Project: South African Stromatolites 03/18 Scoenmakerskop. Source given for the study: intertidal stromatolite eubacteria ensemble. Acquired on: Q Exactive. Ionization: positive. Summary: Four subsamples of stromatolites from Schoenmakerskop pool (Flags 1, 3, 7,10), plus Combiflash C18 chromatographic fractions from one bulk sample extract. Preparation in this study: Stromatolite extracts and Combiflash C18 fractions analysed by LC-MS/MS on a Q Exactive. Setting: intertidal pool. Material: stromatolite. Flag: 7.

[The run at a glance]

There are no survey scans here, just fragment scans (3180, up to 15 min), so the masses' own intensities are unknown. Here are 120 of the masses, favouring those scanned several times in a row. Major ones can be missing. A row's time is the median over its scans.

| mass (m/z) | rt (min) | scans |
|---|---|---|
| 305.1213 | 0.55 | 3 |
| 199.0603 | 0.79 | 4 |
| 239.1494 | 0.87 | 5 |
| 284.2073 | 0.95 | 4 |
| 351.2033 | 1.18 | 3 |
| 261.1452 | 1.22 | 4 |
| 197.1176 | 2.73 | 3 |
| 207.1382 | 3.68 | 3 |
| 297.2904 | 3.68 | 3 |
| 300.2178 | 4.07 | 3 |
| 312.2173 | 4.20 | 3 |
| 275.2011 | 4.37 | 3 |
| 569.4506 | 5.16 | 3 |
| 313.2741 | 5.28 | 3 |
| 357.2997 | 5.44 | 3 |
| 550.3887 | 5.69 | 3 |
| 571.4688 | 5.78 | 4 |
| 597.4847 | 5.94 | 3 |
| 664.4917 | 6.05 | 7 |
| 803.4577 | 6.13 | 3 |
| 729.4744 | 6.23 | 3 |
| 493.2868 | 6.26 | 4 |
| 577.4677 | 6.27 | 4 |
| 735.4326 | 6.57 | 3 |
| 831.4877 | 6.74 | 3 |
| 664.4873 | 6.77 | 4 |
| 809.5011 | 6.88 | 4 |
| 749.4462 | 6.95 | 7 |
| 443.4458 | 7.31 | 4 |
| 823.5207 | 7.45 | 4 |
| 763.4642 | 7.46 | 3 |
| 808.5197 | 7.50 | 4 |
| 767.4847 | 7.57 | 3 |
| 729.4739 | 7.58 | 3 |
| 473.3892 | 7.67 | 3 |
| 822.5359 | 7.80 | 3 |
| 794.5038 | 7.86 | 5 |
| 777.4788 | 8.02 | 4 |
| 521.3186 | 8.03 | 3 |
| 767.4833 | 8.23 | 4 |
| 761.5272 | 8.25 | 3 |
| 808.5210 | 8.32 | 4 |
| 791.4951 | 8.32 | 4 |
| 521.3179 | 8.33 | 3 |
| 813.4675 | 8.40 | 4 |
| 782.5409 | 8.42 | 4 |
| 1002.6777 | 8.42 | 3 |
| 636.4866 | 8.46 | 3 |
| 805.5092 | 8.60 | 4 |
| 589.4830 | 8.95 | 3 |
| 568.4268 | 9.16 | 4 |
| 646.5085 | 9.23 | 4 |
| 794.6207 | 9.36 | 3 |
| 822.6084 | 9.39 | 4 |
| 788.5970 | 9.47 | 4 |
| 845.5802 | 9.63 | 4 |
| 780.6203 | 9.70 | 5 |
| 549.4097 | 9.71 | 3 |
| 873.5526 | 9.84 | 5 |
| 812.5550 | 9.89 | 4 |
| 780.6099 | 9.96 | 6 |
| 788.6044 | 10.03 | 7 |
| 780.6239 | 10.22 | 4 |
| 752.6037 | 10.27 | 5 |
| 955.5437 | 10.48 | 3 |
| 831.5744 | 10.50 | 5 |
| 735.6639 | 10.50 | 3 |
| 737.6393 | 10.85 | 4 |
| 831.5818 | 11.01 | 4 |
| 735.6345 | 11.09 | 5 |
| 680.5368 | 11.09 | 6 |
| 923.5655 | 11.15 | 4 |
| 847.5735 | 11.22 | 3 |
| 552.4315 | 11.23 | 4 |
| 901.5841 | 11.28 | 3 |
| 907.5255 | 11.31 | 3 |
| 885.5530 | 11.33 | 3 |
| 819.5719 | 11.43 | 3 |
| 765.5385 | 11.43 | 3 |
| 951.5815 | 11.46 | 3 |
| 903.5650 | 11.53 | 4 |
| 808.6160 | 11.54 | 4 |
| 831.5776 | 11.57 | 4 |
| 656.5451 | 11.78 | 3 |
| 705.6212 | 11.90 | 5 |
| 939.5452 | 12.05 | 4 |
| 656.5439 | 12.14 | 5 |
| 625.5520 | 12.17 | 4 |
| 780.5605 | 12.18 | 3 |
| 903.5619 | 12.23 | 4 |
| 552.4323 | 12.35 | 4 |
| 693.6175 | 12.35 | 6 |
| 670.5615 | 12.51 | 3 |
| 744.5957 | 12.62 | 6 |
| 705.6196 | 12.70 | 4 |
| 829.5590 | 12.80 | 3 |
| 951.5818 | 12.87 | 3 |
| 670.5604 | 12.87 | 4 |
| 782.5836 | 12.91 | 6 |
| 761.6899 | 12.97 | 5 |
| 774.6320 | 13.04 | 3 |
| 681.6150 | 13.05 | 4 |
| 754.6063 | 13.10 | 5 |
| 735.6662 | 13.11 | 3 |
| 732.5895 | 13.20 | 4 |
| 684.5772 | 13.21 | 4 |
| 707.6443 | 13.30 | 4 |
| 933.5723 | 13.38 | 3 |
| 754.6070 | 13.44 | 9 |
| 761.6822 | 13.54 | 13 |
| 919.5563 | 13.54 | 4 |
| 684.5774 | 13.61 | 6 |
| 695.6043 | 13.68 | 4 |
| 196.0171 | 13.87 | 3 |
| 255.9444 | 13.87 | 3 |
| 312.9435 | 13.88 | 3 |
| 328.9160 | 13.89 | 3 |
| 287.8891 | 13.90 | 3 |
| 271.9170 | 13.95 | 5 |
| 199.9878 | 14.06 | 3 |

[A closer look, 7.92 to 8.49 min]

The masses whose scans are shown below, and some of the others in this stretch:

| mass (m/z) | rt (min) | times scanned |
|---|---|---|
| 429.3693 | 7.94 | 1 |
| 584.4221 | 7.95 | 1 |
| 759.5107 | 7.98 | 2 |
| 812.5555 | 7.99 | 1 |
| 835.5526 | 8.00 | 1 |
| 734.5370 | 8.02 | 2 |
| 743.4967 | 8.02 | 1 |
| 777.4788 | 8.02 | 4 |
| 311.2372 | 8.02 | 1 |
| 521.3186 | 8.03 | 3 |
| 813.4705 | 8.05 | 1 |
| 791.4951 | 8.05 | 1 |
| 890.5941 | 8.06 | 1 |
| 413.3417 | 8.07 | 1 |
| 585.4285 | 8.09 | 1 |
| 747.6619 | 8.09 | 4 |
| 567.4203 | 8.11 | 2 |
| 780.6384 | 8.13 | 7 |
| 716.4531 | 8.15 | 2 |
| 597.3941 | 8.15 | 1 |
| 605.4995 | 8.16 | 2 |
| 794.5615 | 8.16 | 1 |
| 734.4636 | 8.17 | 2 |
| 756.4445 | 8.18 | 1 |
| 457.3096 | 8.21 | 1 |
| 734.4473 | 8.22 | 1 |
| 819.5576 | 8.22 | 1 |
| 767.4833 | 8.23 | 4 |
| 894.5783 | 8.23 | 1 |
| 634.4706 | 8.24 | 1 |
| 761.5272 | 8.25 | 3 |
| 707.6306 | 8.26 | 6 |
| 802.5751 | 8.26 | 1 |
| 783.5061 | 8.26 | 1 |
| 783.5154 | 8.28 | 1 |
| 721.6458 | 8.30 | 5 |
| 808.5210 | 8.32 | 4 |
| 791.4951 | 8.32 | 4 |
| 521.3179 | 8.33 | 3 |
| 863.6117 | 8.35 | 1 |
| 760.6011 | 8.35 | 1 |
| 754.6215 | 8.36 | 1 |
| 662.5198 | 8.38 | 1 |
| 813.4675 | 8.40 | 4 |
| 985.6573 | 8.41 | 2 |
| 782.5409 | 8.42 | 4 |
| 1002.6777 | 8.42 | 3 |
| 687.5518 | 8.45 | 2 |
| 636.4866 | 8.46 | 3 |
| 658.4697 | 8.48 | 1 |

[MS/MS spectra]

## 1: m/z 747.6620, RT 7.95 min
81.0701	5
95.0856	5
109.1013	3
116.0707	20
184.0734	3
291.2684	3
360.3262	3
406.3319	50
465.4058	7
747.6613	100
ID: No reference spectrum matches. Formula candidates: C46H87N2O5+, score 0.36. By mass alone: 116.0707 C5H10NO2+, 109.1013 C8H13+, 95.0856 C7H11+, 81.0701 C6H9+.

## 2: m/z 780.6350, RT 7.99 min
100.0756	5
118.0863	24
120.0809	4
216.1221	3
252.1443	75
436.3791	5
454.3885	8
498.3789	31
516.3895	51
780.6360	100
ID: Best ion formula, uncertain: C46H86NO8+.
Annotated peaks:
  780.6360 C46H86NO8+ (precursor)
  516.3895 C28H54NO7+
  498.3789 C28H52NO6+
  454.3885 C27H52NO4+
  436.3791 C27H50NO3+
  252.1443 C10H22NO6+
  120.0809 C8H10N+
  118.0863 C5H12NO2+
  100.0756 C5H10NO+

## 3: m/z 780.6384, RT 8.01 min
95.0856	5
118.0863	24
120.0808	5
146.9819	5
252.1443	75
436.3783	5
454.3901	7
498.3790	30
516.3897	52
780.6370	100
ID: Best ion formula, uncertain: C46H86NO8+.
Annotated peaks:
  780.6370 C46H86NO8+ (precursor)
  516.3897 C28H54NO7+
  498.3790 C28H52NO6+
  454.3901 C27H52NO4+
  436.3783 C27H50NO3+
  252.1443 C10H22NO6+
  120.0808 C8H10N+
  118.0863 C5H12NO2+
  95.0856 C7H11+

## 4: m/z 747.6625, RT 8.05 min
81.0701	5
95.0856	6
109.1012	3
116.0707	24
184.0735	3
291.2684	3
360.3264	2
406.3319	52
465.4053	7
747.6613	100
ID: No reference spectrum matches. Formula candidates: C46H87N2O5+, score 0.32. By mass alone: 116.0707 C5H10NO2+, 109.1012 C8H13+, 95.0856 C7H11+, 81.0701 C6H9+.

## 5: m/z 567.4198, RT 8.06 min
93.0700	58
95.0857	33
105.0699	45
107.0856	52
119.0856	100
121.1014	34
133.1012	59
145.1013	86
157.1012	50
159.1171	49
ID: Ion formula C40H55O2+; adduct and structure open. Class: Prenol lipids.
Annotated peaks:
  159.1171 C12H15+
  157.1012 C12H13+
  145.1013 C11H13+
  133.1012 C10H13+
  121.1014 C9H13+
  119.0856 C9H11+
  107.0856 C8H11+
  105.0699 C8H9+
  95.0857 C7H11+
  93.0700 C7H9+

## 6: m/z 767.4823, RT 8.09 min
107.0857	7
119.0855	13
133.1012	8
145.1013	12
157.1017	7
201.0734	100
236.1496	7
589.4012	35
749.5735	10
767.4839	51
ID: C47H68NaO7+; most likely C47H68O7 as [M+Na]+. No structure assigned. Class: Prenol lipids.
Annotated peaks:
  767.4839 C47H68NaO7+ (precursor)
  589.4012 C40H54NaO2+ loss of C7H14O5
  201.0734 C7H14NaO5+
  157.1017 C12H13+
  145.1013 C11H13+
  133.1012 C10H13+
  119.0855 C9H11+
  107.0857 C8H11+

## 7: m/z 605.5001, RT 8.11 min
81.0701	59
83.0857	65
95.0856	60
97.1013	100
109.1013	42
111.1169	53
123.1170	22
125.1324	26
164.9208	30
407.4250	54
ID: [M+H]+ of C34H68O8; a weak lead is CC(O)CCCCCCCCCCCCCCCCCCCCCCCC(O)CCOC1OC(CO)C(O)C(O)C1O or something close to it. Class: Fatty Acyls.
Annotated peaks:
  407.4250 C28H55O+ loss of C6H14O7
  125.1324 C9H17+
  123.1170 C9H15+
  111.1169 C8H15+
  109.1013 C8H13+
  97.1013 C7H13+
  95.0856 C7H11+
  83.0857 C6H11+
  81.0701 C6H9+

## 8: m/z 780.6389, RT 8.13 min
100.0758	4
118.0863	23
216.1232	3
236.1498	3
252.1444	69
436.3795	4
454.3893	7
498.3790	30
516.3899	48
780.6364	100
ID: Best ion formula, uncertain: C46H86NO8+.
Annotated peaks:
  780.6364 C46H86NO8+ (precursor)
  516.3899 C28H54NO7+
  498.3790 C28H52NO6+
  454.3893 C27H52NO4+
  436.3795 C27H50NO3+
  252.1444 C10H22NO6+
  236.1498 C10H22NO5+
  216.1232 C10H18NO4+
  118.0863 C5H12NO2+
  100.0758 C5H10NO+

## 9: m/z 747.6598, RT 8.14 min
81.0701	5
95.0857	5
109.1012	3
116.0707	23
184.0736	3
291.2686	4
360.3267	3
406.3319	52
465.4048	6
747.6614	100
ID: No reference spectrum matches. Formula candidates: C46H87N2O5+, score 0.24. By mass alone: 116.0707 C5H10NO2+, 109.1012 C8H13+, 95.0857 C7H11+, 81.0701 C6H9+.

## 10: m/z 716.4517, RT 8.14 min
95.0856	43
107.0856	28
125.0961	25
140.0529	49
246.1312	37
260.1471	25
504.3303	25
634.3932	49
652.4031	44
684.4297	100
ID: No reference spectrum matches. Formula: undetermined. By mass alone: 107.0856 C8H11+, 95.0856 C7H11+.

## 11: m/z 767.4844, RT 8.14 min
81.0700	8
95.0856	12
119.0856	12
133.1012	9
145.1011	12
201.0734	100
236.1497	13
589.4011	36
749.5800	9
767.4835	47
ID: C47H68NaO7+; most likely C47H68O7 as [M+Na]+. No structure assigned. Class: Prenol lipids.
Annotated peaks:
  767.4835 C47H68NaO7+ (precursor)
  589.4011 C40H54NaO2+ loss of C7H14O5
  201.0734 C7H14NaO5+
  145.1011 C11H13+
  133.1012 C10H13+
  119.0856 C9H11+
  95.0856 C7H11+
  81.0700 C6H9+

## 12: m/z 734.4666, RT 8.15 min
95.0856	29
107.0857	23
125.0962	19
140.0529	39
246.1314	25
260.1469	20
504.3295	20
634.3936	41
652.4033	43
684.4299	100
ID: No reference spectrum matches. Formula candidates: C41H68NO8S+, score 0.20. By mass alone: 125.0962 C8H13O+, 107.0857 C8H11+, 95.0856 C7H11+.

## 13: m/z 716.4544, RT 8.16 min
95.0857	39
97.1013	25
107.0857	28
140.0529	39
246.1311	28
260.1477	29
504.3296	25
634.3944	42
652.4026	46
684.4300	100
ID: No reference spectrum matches. Formula: undetermined. Precursor loses CH4O to 684.4300. By mass alone: 107.0857 C8H11+, 97.1013 C7H13+, 95.0857 C7H11+.

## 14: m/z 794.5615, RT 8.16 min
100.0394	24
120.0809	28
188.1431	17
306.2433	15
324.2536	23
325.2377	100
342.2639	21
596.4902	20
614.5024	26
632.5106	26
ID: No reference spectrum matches. Formula: undetermined. Precursor loses C6H10O5 to 632.5106. By mass alone: 120.0809 C8H10N+, 100.0394 C4H6NO2+.

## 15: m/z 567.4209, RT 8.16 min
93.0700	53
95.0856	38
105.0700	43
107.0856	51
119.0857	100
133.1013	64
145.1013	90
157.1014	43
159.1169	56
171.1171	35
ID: Ion formula C40H55O2+; adduct and structure open. Class: Prenol lipids.
Annotated peaks:
  171.1171 C13H15+
  159.1169 C12H15+
  157.1014 C12H13+
  145.1013 C11H13+
  133.1013 C10H13+
  119.0857 C9H11+
  107.0856 C8H11+
  105.0700 C8H9+
  95.0856 C7H11+
  93.0700 C7H9+

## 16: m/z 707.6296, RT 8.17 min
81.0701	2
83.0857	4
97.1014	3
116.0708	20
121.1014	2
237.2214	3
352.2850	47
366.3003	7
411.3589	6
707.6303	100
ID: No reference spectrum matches. Formula candidates: C43H83N2O5+, score 0.39. By mass alone: 121.1014 C9H13+, 116.0708 C5H10NO2+, 97.1014 C7H13+, 83.0857 C6H11+, 81.0701 C6H9+.

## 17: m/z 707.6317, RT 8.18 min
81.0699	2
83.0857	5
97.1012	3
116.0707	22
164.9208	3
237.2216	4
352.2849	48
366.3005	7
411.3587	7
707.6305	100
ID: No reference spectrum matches. Formula candidates: C43H83N2O5+, score 0.27. By mass alone: 116.0707 C5H10NO2+, 97.1012 C7H13+, 83.0857 C6H11+.

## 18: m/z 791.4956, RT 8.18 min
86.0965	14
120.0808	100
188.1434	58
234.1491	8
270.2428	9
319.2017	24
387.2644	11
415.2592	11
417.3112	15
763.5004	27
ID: Best ion formula, uncertain: C45H67N4O8+.
Annotated peaks:
  763.5004 C44H67N4O7+ loss of CO
  417.3112 C25H41N2O3+
  415.2592 C24H35N2O4+
  387.2644 C23H35N2O3+
  319.2017 C18H27N2O3+
  270.2428 C16H32NO2+
  234.1491 C14H20NO2+
  188.1434 C13H18N+
  120.0808 C8H10N+
  86.0965 C5H12N+

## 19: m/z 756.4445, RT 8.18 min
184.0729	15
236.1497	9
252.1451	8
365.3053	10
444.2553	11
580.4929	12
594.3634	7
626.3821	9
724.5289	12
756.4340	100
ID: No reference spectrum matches. Formula: undetermined.

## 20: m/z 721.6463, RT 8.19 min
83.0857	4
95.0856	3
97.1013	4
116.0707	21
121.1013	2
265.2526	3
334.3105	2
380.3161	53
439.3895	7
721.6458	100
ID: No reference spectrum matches. Formula candidates: C44H85N2O5+, score 0.41. By mass alone: 116.0707 C5H10NO2+, 97.1013 C7H13+, 95.0856 C7H11+, 83.0857 C6H11+.

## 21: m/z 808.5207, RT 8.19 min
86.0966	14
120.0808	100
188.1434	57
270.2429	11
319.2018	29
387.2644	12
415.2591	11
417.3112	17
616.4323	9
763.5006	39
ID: Best ion formula, uncertain: C45H70N5O8+. A better scan would help confirm this.
Annotated peaks:
  763.5006 C44H67N4O7+ loss of CH3NO
  616.4323 C35H58N3O6+ loss of C10H12N2O2
  417.3112 C25H41N2O3+
  415.2591 C24H35N2O4+
  387.2644 C23H35N2O3+
  319.2018 C18H27N2O3+
  270.2429 C16H32NO2+
  188.1434 C13H18N+
  120.0808 C8H10N+
  86.0966 C5H12N+

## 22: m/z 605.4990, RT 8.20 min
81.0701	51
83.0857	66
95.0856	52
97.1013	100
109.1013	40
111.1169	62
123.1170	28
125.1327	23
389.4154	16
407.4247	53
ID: [M+H]+ of C34H68O8; a weak lead is CC(O)CCCCCCCCCCCCCCCCCCCCCCCC(O)CCOC1OC(CO)C(O)C(O)C1O or something close to it. Class: Fatty Acyls.
Annotated peaks:
  407.4247 C28H55O+ loss of C6H14O7
  125.1327 C9H17+
  123.1170 C9H15+
  111.1169 C8H15+
  109.1013 C8H13+
  97.1013 C7H13+
  95.0856 C7H11+
  83.0857 C6H11+
  81.0701 C6H9+

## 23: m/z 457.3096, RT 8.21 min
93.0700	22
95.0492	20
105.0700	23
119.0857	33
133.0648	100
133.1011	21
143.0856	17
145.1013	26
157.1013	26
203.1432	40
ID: Ion formula C32H41O2+; adduct and structure open. Class: Prenol lipids.
Annotated peaks:
  203.1432 C14H19O+
  157.1013 C12H13+
  145.1013 C11H13+
  143.0856 C11H11+
  133.1011 C10H13+
  133.0648 C9H9O+
  119.0857 C9H11+
  105.0700 C8H9+
  95.0492 C6H7O+
  93.0700 C7H9+

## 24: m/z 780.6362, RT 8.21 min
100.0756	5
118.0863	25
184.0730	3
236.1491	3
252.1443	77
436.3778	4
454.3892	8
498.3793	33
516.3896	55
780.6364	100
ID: Best ion formula, uncertain: C46H86NO8+.
Annotated peaks:
  780.6364 C46H86NO8+ (precursor)
  516.3896 C28H54NO7+
  498.3793 C28H52NO6+
  454.3892 C27H52NO4+
  436.3778 C27H50NO3+
  252.1443 C10H22NO6+
  236.1491 C10H22NO5+
  118.0863 C5H12NO2+
  100.0756 C5H10NO+

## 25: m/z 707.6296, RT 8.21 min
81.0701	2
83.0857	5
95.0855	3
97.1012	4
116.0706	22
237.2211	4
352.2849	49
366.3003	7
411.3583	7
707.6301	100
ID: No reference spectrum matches. Formula candidates: C43H83N2O5+, score 0.49. By mass alone: 116.0706 C5H10NO2+, 97.1012 C7H13+, 95.0855 C7H11+, 83.0857 C6H11+.

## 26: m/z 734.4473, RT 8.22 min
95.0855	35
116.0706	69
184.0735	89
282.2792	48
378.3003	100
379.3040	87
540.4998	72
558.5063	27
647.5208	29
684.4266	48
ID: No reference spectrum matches. Formula: undetermined. By mass alone: 116.0706 C5H10NO2+, 95.0855 C7H11+.

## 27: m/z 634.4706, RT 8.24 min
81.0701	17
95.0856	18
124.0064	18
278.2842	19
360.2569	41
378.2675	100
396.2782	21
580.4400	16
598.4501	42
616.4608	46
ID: Formula only (level 4): C34H67NO7S, [M+H]+.
Annotated peaks:
  616.4608 C34H66NO6S+ loss of H2O
  598.4501 C34H64NO5S+ loss of 2 H2O
  580.4400 C34H62NO4S+ loss of 3 H2O
  396.2782 C19H42NO5S+
  378.2675 C19H40NO4S+
  360.2569 C19H38NO3S+
  278.2842 C19H36N+
  124.0064 C2H6NO3S+
  95.0856 C7H11+
  81.0701 C6H9+

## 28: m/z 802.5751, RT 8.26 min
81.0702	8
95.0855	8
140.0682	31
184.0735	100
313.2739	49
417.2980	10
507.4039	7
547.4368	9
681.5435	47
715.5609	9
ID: Best ion formula, uncertain: C47H81NO7P+. Class: Glycerophospholipids.
Annotated peaks:
  313.2739 C19H37O3+
  184.0735 C5H15NO4P+
  95.0855 C7H11+
  81.0702 C6H9+

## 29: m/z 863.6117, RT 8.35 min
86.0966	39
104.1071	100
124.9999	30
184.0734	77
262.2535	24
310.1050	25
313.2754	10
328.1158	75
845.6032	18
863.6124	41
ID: Best ion formula, uncertain: C45H88N2O11P+.
Annotated peaks:
  863.6124 C45H88N2O11P+ (precursor)
  845.6032 C45H86N2O10P+ loss of H2O
  328.1158 C11H23NO8P+
  310.1050 C11H21NO7P+
  262.2535 C18H32N+
  184.0734 C5H15NO4P+
  124.9999 C2H6O4P+
  104.1071 C5H14NO+
  86.0966 C5H12N+

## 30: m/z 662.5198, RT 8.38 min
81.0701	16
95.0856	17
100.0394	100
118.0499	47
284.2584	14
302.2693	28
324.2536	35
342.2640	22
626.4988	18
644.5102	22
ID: Best ion formula, uncertain: C36H72NO9+. A better scan would help confirm this.
Annotated peaks:
  644.5102 C36H70NO8+ loss of H2O
  626.4988 C36H68NO7+ loss of 2 H2O
  342.2640 C19H36NO4+
  324.2536 C19H34NO3+
  302.2693 C17H36NO3+
  284.2584 C17H34NO2+
  118.0499 C4H8NO3+
  100.0394 C4H6NO2+
  95.0856 C7H11+
  81.0701 C6H9+

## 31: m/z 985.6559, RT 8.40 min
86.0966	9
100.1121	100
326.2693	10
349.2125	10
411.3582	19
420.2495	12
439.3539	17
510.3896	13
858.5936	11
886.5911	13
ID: [M+H]+ of C53H88N6O11; a weak lead is CCCCCCCCCCC1OC(=O)C(CC(C)C)N(C)C(=O)C(C(C)C)NC(=O)C(Cc2ccccc2)NC(=O)C(C(C)CC)OC(=O)C(C(C)OC)NC(=O)C(C)NC(=O)C(CC(C)C)NC1=O or something close to it. Class: Peptidomimetics.
Annotated peaks:
  886.5911 C48H80N5O10+ loss of C5H9NO
  858.5936 C47H80N5O9+ loss of C6H9NO2
  510.3896 C28H52N3O5+
  420.2495 C22H34N3O5+
  411.3582 C24H47N2O3+
  326.2693 C19H36NO3+
  100.1121 C6H14N+
  86.0966 C5H12N+
Chance of each structure for C53H88N6O11 [M+H]+:
  CCCCCCCCCCC1OC(=O)C(CC(C)C)N(C)C(=O)C(C(C)C)NC(=O)C(Cc2ccccc2)NC(=O)C(C(C)CC)OC(=O)C(C(C)OC)NC(=O)C(C)NC(=O)C(CC(C)C)NC1=O: 0.15
  other: 0.85

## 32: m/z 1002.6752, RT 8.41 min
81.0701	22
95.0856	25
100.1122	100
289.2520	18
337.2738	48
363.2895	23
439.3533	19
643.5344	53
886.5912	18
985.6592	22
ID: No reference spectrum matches. Formula: undetermined. By mass alone: 100.1122 C6H14N+, 95.0856 C7H11+, 81.0701 C6H9+.

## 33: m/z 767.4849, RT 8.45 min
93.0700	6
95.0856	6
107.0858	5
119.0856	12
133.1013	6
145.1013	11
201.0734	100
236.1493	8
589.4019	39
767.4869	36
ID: C47H68NaO7+; most likely C47H68O7 as [M+Na]+. No structure assigned. Class: Prenol lipids.
Annotated peaks:
  767.4869 C47H68NaO7+ (precursor)
  589.4019 C40H54NaO2+ loss of C7H14O5
  201.0734 C7H14NaO5+
  145.1013 C11H13+
  133.1013 C10H13+
  119.0856 C9H11+
  107.0858 C8H11+
  95.0856 C7H11+
  93.0700 C7H9+

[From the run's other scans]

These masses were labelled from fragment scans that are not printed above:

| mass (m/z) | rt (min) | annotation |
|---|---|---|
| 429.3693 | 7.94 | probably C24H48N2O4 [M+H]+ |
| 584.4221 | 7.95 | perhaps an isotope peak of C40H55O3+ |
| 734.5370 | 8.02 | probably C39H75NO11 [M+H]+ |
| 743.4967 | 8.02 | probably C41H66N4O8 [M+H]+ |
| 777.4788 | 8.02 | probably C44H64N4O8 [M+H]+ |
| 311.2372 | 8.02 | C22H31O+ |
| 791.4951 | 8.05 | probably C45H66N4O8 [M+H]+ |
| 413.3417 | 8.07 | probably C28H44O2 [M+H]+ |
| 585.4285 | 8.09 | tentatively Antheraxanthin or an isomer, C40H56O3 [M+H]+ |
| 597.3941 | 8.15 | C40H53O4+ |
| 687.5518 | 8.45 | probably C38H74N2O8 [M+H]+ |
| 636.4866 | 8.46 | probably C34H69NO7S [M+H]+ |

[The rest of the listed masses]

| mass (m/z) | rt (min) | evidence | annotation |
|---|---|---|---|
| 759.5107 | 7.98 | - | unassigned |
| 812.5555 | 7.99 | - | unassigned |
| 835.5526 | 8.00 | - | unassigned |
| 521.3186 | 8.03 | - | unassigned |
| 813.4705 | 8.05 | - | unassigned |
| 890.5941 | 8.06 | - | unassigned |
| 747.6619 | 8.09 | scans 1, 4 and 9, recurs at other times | unassigned (perhaps background, or a peak's tail) |
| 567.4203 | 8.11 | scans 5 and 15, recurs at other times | C40H55O2+ (perhaps background, or a peak's tail) |
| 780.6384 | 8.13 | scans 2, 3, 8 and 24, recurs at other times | tentatively C46H86NO8+ (perhaps background, or a peak's tail) |
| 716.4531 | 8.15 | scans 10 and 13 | unassigned |
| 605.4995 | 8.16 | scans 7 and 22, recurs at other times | tentatively CC(O)CCCCCCCCCCCCCCCCCCCCCCCC(O)CCOC1OC(CO)C(O)C(O)C1O or an isomer, C34H68O8 [M+H]+ (perhaps background, or a peak's tail) |
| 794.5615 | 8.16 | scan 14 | unassigned |
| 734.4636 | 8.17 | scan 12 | unassigned |
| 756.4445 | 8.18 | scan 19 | unassigned |
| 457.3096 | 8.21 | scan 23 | C32H41O2+ |
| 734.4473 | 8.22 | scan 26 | unassigned |
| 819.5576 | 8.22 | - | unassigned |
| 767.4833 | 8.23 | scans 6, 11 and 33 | probably C47H68O7 [M+Na]+ |
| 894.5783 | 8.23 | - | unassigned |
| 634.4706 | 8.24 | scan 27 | probably C34H67NO7S [M+H]+ |
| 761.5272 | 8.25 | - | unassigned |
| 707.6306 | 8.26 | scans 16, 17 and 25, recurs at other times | unassigned (perhaps background, or a peak's tail) |
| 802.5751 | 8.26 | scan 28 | tentatively C47H81NO7P+ |
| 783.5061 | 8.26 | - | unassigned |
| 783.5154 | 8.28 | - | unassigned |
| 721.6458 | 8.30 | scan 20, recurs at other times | unassigned (perhaps background, or a peak's tail) |
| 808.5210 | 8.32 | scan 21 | tentatively C45H70N5O8+ |
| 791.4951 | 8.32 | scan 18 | tentatively C45H67N4O8+ |
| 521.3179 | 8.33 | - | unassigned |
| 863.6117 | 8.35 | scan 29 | tentatively C45H88N2O11P+ |
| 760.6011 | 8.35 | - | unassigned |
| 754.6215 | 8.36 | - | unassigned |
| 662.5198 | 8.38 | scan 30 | tentatively C36H72NO9+ |
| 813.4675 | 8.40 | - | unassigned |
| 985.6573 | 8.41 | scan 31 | tentatively CCCCCCCCCCC1OC(=O)C(CC(C)C)N(C)C(=O)C(C(C)C)NC(=O)C(Cc2ccccc2)NC(=O)C(C(C)CC)OC(=O)C(C(C)OC)NC(=O)C(C)NC(=O)C(CC(C)C)NC1=O or an isomer, C53H88N6O11 [M+H]+ |
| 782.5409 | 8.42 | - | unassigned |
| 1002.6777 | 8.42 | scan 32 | unassigned |
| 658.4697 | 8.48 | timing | probably [M+Na]+ of the molecule that gives 636.4866 (C34H69NO7S) |

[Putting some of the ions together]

- At 8.46 min, 2 masses probably come from one molecule, C34H69NO7S: 636.4866 [M+H]+ and 658.4697 [M+Na]+.